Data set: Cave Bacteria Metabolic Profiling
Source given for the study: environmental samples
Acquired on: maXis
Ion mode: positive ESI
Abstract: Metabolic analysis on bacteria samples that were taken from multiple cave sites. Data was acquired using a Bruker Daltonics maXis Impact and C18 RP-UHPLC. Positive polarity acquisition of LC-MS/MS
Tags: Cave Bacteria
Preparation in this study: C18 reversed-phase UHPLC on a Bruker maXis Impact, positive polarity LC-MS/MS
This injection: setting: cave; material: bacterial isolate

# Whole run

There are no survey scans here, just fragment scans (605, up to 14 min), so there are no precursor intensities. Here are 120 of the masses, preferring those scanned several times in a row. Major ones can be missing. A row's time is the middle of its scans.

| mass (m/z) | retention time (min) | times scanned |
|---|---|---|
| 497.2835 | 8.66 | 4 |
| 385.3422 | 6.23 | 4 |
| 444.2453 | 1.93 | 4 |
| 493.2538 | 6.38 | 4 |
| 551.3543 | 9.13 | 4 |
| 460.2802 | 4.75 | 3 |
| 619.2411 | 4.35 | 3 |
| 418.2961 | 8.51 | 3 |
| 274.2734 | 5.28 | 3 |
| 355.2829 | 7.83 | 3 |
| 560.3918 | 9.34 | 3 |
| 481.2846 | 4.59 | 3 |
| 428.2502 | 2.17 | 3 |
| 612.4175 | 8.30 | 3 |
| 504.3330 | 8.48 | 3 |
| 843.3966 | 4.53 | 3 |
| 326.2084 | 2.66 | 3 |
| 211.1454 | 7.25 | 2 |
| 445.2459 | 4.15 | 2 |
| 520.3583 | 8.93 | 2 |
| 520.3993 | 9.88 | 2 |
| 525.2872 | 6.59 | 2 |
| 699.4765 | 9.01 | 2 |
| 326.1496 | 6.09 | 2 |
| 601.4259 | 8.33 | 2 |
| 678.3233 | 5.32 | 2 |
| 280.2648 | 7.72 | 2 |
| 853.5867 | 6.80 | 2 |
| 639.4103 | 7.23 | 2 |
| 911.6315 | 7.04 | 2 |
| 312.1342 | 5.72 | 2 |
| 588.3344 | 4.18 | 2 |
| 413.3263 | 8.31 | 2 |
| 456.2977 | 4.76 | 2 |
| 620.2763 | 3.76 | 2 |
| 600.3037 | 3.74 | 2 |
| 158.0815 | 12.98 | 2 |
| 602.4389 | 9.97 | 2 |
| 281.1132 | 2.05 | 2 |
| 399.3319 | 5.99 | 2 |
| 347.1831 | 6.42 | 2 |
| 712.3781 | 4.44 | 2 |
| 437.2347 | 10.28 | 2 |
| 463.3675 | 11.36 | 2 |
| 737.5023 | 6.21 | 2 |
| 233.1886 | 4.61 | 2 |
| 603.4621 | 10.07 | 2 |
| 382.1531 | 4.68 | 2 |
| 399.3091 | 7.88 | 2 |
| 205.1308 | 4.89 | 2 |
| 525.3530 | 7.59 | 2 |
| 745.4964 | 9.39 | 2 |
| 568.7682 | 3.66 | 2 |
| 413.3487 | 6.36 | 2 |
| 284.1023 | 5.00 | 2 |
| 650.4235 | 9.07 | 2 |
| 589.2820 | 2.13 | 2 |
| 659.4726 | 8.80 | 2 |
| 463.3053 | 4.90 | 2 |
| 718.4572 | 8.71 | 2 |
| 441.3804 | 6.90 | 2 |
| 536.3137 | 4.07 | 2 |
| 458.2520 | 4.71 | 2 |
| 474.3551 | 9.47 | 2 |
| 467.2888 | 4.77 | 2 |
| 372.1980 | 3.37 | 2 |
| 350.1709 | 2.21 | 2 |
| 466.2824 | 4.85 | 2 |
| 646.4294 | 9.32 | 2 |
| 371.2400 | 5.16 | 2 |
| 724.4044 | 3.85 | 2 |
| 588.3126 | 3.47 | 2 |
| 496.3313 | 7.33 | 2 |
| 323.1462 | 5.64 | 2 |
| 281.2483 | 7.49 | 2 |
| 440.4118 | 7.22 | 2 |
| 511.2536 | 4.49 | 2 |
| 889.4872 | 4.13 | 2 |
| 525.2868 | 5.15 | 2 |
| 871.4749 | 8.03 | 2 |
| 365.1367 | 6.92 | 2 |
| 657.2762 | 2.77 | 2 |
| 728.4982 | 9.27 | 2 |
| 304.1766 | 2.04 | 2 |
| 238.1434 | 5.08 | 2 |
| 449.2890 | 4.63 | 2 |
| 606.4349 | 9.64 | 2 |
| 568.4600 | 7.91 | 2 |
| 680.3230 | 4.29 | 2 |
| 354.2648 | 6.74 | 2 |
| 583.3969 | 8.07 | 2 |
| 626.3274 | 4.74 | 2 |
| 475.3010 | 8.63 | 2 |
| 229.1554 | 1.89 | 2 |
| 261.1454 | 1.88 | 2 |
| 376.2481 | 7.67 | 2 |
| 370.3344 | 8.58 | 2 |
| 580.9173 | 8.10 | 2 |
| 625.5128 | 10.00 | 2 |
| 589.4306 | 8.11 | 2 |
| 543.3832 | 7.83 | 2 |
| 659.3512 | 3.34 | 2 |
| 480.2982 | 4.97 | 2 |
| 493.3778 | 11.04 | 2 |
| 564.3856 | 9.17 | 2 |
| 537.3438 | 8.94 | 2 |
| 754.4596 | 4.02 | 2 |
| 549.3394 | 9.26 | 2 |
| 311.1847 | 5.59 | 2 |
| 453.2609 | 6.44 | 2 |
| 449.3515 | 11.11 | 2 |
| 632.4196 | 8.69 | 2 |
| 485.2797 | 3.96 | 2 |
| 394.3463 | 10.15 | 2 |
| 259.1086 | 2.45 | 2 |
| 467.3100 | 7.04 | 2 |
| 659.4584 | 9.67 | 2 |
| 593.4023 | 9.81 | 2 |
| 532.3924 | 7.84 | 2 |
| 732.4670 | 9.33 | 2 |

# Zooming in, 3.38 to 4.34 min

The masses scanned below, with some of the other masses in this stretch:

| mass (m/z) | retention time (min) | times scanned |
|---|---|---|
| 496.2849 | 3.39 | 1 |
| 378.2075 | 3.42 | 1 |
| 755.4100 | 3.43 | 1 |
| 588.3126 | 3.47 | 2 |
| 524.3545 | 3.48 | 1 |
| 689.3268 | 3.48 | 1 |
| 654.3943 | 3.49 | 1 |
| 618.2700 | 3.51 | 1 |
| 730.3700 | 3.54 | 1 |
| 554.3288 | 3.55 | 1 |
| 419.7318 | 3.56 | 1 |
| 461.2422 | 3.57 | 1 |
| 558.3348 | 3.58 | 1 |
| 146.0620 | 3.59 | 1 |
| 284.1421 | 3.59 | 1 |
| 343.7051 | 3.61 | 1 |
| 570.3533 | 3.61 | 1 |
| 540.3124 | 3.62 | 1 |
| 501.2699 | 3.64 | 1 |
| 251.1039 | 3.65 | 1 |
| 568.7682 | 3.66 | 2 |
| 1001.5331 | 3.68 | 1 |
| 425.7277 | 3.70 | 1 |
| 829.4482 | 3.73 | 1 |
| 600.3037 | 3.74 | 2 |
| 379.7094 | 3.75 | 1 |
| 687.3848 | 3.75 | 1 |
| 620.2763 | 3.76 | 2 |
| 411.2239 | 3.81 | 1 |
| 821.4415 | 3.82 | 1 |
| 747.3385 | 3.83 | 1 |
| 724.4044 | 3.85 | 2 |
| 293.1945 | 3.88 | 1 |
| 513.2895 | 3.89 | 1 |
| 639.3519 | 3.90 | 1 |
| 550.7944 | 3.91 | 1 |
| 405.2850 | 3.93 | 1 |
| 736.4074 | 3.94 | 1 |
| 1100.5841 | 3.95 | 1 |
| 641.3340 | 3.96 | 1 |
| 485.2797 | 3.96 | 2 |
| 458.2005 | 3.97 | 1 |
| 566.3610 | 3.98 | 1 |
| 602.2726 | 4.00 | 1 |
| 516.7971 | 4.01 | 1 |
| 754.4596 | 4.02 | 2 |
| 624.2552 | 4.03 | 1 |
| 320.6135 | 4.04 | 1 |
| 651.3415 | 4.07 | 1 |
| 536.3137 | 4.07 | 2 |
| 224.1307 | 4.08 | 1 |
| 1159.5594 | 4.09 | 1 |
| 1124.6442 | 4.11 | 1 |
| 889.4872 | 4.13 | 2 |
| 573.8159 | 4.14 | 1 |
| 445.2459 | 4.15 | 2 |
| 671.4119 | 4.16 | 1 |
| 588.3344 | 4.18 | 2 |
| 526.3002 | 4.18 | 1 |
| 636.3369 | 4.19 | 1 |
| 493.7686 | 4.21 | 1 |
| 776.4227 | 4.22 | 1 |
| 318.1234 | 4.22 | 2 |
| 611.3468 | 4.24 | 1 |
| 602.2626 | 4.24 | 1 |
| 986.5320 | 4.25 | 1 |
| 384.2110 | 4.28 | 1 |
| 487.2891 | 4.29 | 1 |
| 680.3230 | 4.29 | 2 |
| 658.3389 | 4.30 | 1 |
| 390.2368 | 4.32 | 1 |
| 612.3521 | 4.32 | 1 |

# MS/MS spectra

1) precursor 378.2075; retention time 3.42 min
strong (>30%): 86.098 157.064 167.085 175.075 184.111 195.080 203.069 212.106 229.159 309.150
Small ions: 86.098 C5H12N+. Possible markers: 86.098 (leucine or isoleucine immonium).

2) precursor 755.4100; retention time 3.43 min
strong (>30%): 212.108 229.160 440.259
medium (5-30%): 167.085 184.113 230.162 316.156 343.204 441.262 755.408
Formula candidates: C41H59N2O11+, score 0.10.

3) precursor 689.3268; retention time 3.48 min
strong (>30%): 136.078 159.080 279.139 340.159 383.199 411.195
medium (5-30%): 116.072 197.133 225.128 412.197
Small ions: 116.072 C5H10NO2+.

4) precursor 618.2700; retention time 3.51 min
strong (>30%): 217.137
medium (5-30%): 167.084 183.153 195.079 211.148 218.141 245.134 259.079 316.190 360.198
No confident match or formula.

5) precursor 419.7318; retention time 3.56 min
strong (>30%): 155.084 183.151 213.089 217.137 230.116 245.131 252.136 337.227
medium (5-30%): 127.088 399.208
Small ions: 127.088 C6H11N2O+.

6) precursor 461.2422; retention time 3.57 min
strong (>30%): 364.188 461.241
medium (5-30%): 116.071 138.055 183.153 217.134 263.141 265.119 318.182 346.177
Formula candidates: C28H33N2O4+, score 0.14. Small ions: 116.071 C5H10NO2+.

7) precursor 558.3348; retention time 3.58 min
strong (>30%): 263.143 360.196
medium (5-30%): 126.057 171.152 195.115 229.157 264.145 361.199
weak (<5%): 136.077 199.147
[M+H]+ of C29H43N5O6; probably CC(C)C(N)C(=O)NC(C(=O)N1CCCC1C(=O)N1CCCC1C(=O)NC(Cc1ccccc1)C(=O)O)C(C)C or a near isomer. Likely class: Polypeptides.
Peak formulas, by exact mass: 199.147 = C15H19+; 263.143 = C19H19O+; 360.196 = C19H26N3O4+

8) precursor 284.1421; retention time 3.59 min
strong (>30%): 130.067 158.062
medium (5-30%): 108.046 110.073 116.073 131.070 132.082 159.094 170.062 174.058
[M+H]+ of C16H17N3O2; a weak lead is cyclo(L-Trp-L-Pro), O=C1NC(Cc2c[nH]c3ccccc23)C(=O)N2CCCC12 or something close to it.
Peak formulas, by exact mass: 108.046 = C6H6NO+; 130.067 = C9H8N+; 132.082 = C9H10N+; 170.062 = C11H8NO+

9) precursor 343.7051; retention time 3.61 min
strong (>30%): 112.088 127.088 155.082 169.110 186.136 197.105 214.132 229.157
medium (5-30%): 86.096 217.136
Small ions: 86.096 C5H12N+. Possible markers: 86.096 (leucine or isoleucine immonium).

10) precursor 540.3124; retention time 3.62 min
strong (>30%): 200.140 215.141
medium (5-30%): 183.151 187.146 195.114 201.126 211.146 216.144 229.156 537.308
Best ion formula, uncertain: C29H42N5O5+. This ion alone may not settle the call.
Peak formulas, by exact mass: 183.151 = C10H19N2O+; 187.146 = C14H19+; 195.114 = C10H15N2O2+; 200.140 = C9H18N3O2+; 229.156 = C11H21N2O3+

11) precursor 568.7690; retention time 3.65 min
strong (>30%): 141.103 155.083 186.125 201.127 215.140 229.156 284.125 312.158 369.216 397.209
Unknown.

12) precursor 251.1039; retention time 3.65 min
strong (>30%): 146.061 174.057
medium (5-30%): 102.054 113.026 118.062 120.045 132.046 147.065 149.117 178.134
Likely formula C12H14N2O4 ([M+H]+, ion C12H15N2O4+).
Peak formulas, by exact mass: 102.054 = C4H8NO2+; 120.045 = C7H6NO+; 132.046 = C8H6NO+; 146.061 = C9H8NO+; 174.057 = C10H8NO2+ (loss of C2H7NO2)

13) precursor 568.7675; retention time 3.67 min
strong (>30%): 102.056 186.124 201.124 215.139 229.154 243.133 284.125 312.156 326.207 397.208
Small ions: 102.056 C4H8NO2+.

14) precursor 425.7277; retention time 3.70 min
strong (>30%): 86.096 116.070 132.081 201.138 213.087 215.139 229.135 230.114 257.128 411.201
Small ions: 116.070 C5H10NO2+, 86.096 C5H12N+. Possible markers: 86.096 (leucine or isoleucine immonium).

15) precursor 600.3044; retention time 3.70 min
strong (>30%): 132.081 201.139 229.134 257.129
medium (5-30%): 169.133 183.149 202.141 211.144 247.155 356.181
Best ion formula, uncertain: C25H42N7O10+. This spectrum alone may not be enough to confirm it.
Peak formulas, by exact mass: 132.081 = C9H10N+; 169.133 = C9H17N2O+; 183.149 = C10H19N2O+; 201.139 = C13H17N2+; 211.144 = C11H19N2O2+; 229.134 = C14H17N2O+; 257.129 = C15H17N2O2+

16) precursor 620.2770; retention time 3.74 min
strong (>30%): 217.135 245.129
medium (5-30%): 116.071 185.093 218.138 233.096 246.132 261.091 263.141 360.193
Likely formula C29H41N5O8S ([M+H]+, ion C29H42N5O8S+). Likely class: Polypeptides.
Candidates for C29H41N5O8S [M+H]+, with the chance of each: CSCCC(NC(=O)C(N)CCC(=O)O)C(=O)N1CCCC1C(=O)NC(Cc1ccccc1)C(=O)N1CCCC1C(=O)O (in silico) (23%); not listed (77%)
Peak formulas, by exact mass: 116.071 = C5H10NO2+; 185.093 = C8H13N2O3+

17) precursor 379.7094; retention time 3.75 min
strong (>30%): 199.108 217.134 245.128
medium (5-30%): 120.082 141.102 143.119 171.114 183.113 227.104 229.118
No annotation.

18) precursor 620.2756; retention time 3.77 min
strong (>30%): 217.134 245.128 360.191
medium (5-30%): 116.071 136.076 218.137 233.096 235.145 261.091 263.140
Likely formula C29H41N5O8S ([M+H]+, ion C29H42N5O8S+). Likely class: Polypeptides.
Candidates for C29H41N5O8S [M+H]+, with the chance of each: CSCCC(NC(=O)C(N)CCC(=O)O)C(=O)N1CCCC1C(=O)NC(Cc1ccccc1)C(=O)N1CCCC1C(=O)O (in silico) (21%); not listed (79%)
Peak formulas, by exact mass: 116.071 = C5H10NO2+; 136.076 = C8H10NO+; 217.134 = C13H17N2O+; 235.145 = C13H19N2O2+; 245.128 = C14H17N2O2+

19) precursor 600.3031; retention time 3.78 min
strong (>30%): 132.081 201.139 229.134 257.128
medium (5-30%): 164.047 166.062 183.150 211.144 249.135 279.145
No annotation.

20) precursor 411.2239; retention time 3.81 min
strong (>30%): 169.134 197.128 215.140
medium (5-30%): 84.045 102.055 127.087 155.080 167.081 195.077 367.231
Small ions: 102.055 C4H8NO2+.

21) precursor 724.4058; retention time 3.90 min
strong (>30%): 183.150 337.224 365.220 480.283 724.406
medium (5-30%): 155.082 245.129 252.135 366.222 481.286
Likely formula C37H53N7O8 ([M+H]+, ion C37H54N7O8+). Likely class: Polypeptides.
Candidates for C37H53N7O8 [M+H]+, with the chance of each: CCC(C)C(NC(=O)C1CCCN1C(=O)CNC(=O)C1CCCN1C(=O)C(Cc1ccccc1)NC(=O)C1CCCN1)C(=O)N1CCCC1C(=O)O (in silico) (15%); CC(C)CC(NC(=O)C1CCCN1C(=O)CNC(=O)C1CCCN1C(=O)C(Cc1ccccc1)NC(=O)C1CCCN1)C(=O)N1CCCC1C(=O)O (in silico) (3%); not listed (82%)
Peak formulas, by exact mass: 155.082 = C7H11N2O2+; 183.150 = C10H19N2O+; 245.129 = C14H17N2O2+; 252.135 = C12H18N3O3+; 724.406 = precursor

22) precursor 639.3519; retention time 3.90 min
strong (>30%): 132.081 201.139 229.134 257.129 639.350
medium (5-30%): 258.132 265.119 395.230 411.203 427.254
Likely formula C33H46N6O7 ([M+H]+, ion C33H47N6O7+).
Peak formulas, by exact mass: 132.081 = C9H10N+; 201.139 = C13H17N2+; 229.134 = C14H17N2O+; 257.129 = C15H17N2O2+; 639.350 = precursor

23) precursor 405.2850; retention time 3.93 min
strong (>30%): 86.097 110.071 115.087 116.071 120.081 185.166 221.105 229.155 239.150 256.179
Best ion formula, uncertain: C20H38N4NaO3+. This ion alone may not settle the call.
Peak formulas, by exact mass: 86.097 = C5H12N+; 115.087 = C5H11N2O+; 116.071 = C5H10NO2+; 120.081 = C8H10N+; 185.166 = C10H21N2O+; 256.179 = C14H23N3Na+

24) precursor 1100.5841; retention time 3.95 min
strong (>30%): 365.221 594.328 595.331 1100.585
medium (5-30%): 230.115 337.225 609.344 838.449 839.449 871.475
Composition C55H78N11O13+; not identified further. Likely class: Carboxylic acids and derivatives.

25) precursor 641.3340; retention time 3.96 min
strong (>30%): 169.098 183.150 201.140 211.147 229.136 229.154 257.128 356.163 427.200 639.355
Unassigned.

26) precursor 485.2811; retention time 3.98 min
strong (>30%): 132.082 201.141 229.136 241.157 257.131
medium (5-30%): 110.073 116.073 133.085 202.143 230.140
Best ion formula, uncertain: C26H37N4O5+.
Peak formulas, by exact mass: 132.082 = C9H10N+; 201.141 = C13H17N2+; 229.136 = C14H17N2O+

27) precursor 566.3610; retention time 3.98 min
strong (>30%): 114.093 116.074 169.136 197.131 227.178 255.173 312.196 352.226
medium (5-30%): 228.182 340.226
Likely formula C28H47N5O7 ([M+H]+, ion C28H48N5O7+).
Peak formulas, by exact mass: 114.093 = C6H12NO+; 197.131 = C15H17+; 312.196 = C20H26NO2+; 352.226 = C18H30N3O4+

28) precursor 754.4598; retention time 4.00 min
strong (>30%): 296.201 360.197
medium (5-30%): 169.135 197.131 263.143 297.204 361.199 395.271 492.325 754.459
Likely formula C39H59N7O8 ([M+H]+, ion C39H60N7O8+). Likely class: Polypeptides.
Candidates for C39H59N7O8 [M+H]+, with the chance of each: CC(C)C(N)C(=O)N1CCCC1C(=O)NC(C(=O)NC(C(=O)N1CCCC1C(=O)N1CCCC1C(=O)NC(Cc1ccccc1)C(=O)O)C(C)C)C(C)C (in silico) (12%); not listed (88%)
Peak formulas, by exact mass: 169.135 = C9H17N2O+; 197.131 = C15H17+; 263.143 = C19H19O+; 296.201 = C20H26NO+; 754.459 = precursor

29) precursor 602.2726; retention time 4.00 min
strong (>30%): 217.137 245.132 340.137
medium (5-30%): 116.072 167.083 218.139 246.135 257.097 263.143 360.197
Formula candidates: C28H45NO11P+, score 0.12. Small ions: 116.072 C5H10NO2+.

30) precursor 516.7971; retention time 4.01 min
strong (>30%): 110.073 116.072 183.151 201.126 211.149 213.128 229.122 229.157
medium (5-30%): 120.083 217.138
Small ions: 116.072 C5H10NO2+.

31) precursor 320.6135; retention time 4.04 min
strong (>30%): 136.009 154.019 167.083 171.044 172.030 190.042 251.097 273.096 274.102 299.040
No confident match or formula.

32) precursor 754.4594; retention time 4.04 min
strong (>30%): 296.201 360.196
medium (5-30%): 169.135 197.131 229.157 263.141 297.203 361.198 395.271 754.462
Likely formula C39H59N7O8 ([M+H]+, ion C39H60N7O8+). Likely class: Polypeptides.
Candidates for C39H59N7O8 [M+H]+, with the chance of each: CC(C)C(N)C(=O)N1CCCC1C(=O)NC(C(=O)NC(C(=O)N1CCCC1C(=O)N1CCCC1C(=O)NC(Cc1ccccc1)C(=O)O)C(C)C)C(C)C (in silico) (12%); not listed (88%)
Peak formulas, by exact mass: 169.135 = C9H17N2O+; 197.131 = C15H17+; 296.201 = C20H26NO+

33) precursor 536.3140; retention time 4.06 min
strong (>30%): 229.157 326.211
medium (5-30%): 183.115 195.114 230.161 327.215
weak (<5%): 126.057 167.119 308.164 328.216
Likely formula C26H41N5O7 ([M+H]+, ion C26H42N5O7+). Likely class: Polypeptides.
Candidates for C26H41N5O7 [M+H]+, with the chance of each: CCC(C)C(NC(=O)C1CCCN1C(=O)C1CCCN1C(=O)C(NC(=O)C1CCC(=O)N1)C(C)C)C(=O)O (in silico) (10%); CC(C)CC(NC(=O)C1CCCN1C(=O)C1CCCN1C(=O)C(NC(=O)C1CCC(=O)N1)C(C)C)C(=O)O (in silico) (6%); not listed (84%)
Peak formulas, by exact mass: 195.114 = C10H15N2O2+

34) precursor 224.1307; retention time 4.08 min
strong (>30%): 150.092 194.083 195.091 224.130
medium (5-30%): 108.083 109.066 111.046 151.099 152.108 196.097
Best ion formula, uncertain: C12H18NO3+. A better scan would help confirm this.
Peak formulas, by exact mass: 109.066 = C7H9O+; 111.046 = C6H7O2+; 150.092 = C9H12NO+ (loss of C3H6O2); 152.108 = C9H14NO+ (loss of C3H4O2); 194.083 = C10H12NO3+ (loss of C2H6); 224.130 = precursor

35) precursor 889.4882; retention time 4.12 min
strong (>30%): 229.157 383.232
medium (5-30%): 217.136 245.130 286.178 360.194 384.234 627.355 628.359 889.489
[M+H]+ of C46H64N8O10; a weak lead is CCC(C)C(NC(=O)C1CCCN1C(=O)CNC(=O)C1CCCN1C(=O)C(Cc1ccccc1)NC(=O)C1CCCN1C(=O)C(Cc1ccc(O)cc1)NC(=O)C(N)C(C)C)C(=O)O or something close to it. Likely class: Carboxylic acids and derivatives.
Candidates for C46H64N8O10 [M+H]+, with the chance of each: CCC(C)C(NC(=O)C1CCCN1C(=O)CNC(=O)C1CCCN1C(=O)C(Cc1ccccc1)NC(=O)C1CCCN1C(=O)C(Cc1ccc(O)cc1)NC(=O)C(N)C(C)C)C(=O)O (38%); not listed (62%)
Peak formulas, by exact mass: 217.136 = C13H17N2O+; 889.489 = precursor

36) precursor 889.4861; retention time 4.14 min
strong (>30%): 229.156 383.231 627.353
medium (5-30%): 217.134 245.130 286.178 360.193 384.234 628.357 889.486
[M+H]+ of C46H64N8O10; a weak lead is CCC(C)C(NC(=O)C1CCCN1C(=O)CNC(=O)C1CCCN1C(=O)C(Cc1ccccc1)NC(=O)C1CCCN1C(=O)C(Cc1ccc(O)cc1)NC(=O)C(N)C(C)C)C(=O)O or something close to it. Likely class: Carboxylic acids and derivatives.
Candidates for C46H64N8O10 [M+H]+, with the chance of each: CCC(C)C(NC(=O)C1CCCN1C(=O)CNC(=O)C1CCCN1C(=O)C(Cc1ccccc1)NC(=O)C1CCCN1C(=O)C(Cc1ccc(O)cc1)NC(=O)C(N)C(C)C)C(=O)O (38%); not listed (62%)
Peak formulas, by exact mass: 217.134 = C13H17N2O+; 889.486 = precursor

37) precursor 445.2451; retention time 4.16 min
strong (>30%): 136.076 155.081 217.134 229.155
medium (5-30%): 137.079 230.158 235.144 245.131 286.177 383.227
Formula candidates: C23H33N4O5+, score 0.09.

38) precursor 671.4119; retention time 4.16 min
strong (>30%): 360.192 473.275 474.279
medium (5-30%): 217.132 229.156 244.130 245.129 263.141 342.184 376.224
[M+H]+ of C35H54N6O7; a weak lead is CC(C)CC(NC(=O)C(Cc1ccccc1)NC(=O)C1CCCN1C(=O)C1CCCN1C(=O)C(NC(=O)C(N)C(C)C)C(C)C)C(=O)O or something close to it. Likely class: Polypeptides.
Peak formulas, by exact mass: 217.132 = C13H17N2O+; 229.156 = C11H21N2O3+; 244.130 = C10H18N3O4+; 245.129 = C14H17N2O2+

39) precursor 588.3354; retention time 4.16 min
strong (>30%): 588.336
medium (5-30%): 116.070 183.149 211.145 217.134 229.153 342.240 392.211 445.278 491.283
Small ions: 116.070 C5H10NO2+.

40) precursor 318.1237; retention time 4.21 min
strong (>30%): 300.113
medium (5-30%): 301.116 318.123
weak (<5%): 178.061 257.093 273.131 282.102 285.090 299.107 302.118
Best ion formula, uncertain: C19H16N3O2+.
Peak formulas, by exact mass: 300.113 = C19H14N3O+ (loss of H2O); 318.123 = precursor

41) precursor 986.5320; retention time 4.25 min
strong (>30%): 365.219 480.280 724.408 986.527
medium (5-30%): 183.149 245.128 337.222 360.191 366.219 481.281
Likely formula C51H71N9O11 ([M+H]+, ion C51H72N9O11+). Likely class: Carboxylic acids and derivatives.
Candidates for C51H71N9O11 [M+H]+, with the chance of each: CCC(C)C(NC(=O)C1CCCN1C(=O)CNC(=O)C1CCCN1C(=O)C(Cc1ccccc1)NC(=O)C1CCCN1C(=O)C(Cc1ccc(O)cc1)NC(=O)C(N)C(C)C)C(=O)N1CCCC1C(=O)O (52%); CC(C)CC(NC(=O)C1CCCN1C(=O)CNC(=O)C1CCCN1C(=O)C(Cc1ccccc1)NC(=O)C1CCCN1C(=O)C(Cc1ccc(O)cc1)NC(=O)C(N)C(C)C)C(=O)N1CCCC1C(=O)O (in silico) (3%); not listed (45%)
Peak formulas, by exact mass: 183.149 = C10H19N2O+; 986.527 = precursor

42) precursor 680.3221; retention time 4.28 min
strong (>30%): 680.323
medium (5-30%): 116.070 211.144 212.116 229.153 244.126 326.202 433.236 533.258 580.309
Small ions: 116.070 C5H10NO2+.

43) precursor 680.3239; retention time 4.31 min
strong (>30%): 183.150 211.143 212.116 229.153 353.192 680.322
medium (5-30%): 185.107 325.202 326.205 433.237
No annotation.

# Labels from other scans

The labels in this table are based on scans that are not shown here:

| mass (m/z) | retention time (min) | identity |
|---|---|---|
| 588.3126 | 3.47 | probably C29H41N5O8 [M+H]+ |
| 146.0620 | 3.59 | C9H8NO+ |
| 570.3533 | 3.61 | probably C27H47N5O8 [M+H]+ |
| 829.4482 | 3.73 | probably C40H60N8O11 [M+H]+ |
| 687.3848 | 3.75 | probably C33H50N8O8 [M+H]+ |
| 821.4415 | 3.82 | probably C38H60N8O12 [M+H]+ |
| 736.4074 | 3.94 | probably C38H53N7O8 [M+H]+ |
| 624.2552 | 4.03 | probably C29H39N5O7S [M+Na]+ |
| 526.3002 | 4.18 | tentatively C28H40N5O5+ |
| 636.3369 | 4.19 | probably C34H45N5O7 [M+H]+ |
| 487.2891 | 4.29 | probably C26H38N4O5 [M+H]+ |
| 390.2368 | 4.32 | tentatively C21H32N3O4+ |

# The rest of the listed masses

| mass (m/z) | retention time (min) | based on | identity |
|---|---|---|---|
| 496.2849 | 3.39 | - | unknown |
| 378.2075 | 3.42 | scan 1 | unknown |
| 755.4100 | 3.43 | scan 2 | unknown |
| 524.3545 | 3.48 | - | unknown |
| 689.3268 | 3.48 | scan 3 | unknown |
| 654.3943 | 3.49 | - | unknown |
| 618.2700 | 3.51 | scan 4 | unknown |
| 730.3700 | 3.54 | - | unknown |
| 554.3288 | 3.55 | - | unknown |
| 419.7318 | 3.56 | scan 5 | unknown |
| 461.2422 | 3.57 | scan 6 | unknown |
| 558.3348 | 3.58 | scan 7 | likely CC(C)C(N)C(=O)NC(C(=O)N1CCCC1C(=O)N1CCCC1C(=O)NC(Cc1ccccc1)C(=O)O)C(C)C or an isomer, C29H43N5O6 [M+H]+ |
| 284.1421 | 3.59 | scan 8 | tentatively cyclo(L-Trp-L-Pro) or an isomer, C16H17N3O2 [M+H]+ |
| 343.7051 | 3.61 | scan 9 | unknown |
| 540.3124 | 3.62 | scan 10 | tentatively C29H42N5O5+ |
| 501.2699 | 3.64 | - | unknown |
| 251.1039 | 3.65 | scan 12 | probably C12H14N2O4 [M+H]+ |
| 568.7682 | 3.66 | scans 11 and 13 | unknown |
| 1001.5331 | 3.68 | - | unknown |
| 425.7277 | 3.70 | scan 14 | unknown |
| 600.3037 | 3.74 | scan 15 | tentatively C25H42N7O10+ |
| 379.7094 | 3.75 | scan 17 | unknown |
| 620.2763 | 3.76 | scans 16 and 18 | probably C29H41N5O8S [M+H]+ |
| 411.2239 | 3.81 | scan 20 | unknown |
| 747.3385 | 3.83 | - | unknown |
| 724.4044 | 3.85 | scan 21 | probably C37H53N7O8 [M+H]+ |
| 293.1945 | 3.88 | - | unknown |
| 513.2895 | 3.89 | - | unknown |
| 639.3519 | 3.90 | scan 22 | probably C33H46N6O7 [M+H]+ |
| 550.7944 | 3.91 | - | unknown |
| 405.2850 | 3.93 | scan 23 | tentatively C20H38N4NaO3+ |
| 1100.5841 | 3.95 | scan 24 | C55H78N11O13+ |
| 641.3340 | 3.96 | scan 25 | unknown |
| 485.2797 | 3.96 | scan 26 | tentatively C26H37N4O5+ |
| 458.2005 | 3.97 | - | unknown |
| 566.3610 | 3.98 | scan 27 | probably C28H47N5O7 [M+H]+ |
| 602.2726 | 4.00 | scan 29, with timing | probably [M+H]+ of the molecule that gives 624.2552 (C29H39N5O7S) |
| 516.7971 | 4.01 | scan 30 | unknown |
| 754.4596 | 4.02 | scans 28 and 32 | probably C39H59N7O8 [M+H]+ |
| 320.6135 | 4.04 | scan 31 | unknown |
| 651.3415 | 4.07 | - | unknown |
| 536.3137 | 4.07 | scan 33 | probably C26H41N5O7 [M+H]+ |
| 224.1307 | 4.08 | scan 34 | tentatively C12H18NO3+ |
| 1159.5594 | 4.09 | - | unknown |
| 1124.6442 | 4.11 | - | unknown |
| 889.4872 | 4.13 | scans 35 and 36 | tentatively CCC(C)C(NC(=O)C1CCCN1C(=O)CNC(=O)C1CCCN1C(=O)C(Cc1ccccc1)NC(=O)C1CCCN1C(=O)C(Cc1ccc(O)cc1)NC(=O)C(N)C(C)C)C(=O)O or an isomer, C46H64N8O10 [M+H]+ |
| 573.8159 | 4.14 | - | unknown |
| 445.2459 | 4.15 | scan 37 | unknown |
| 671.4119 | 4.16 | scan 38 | tentatively CC(C)CC(NC(=O)C(Cc1ccccc1)NC(=O)C1CCCN1C(=O)C1CCCN1C(=O)C(NC(=O)C(N)C(C)C)C(C)C)C(=O)O or an isomer, C35H54N6O7 [M+H]+ |
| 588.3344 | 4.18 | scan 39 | unknown |
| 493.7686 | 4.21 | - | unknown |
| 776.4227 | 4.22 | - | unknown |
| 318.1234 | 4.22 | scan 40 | tentatively C19H16N3O2+ |
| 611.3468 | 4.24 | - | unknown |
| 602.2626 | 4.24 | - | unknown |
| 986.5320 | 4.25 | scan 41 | probably C51H71N9O11 [M+H]+ |
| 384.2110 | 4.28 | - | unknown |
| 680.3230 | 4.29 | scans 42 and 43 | unknown |
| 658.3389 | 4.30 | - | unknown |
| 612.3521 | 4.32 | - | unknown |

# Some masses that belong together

- At 4.03 min, 2 masses probably come from one molecule, C29H39N5O7S: 624.2552 [M+Na]+ and 602.2726 [M+H]+.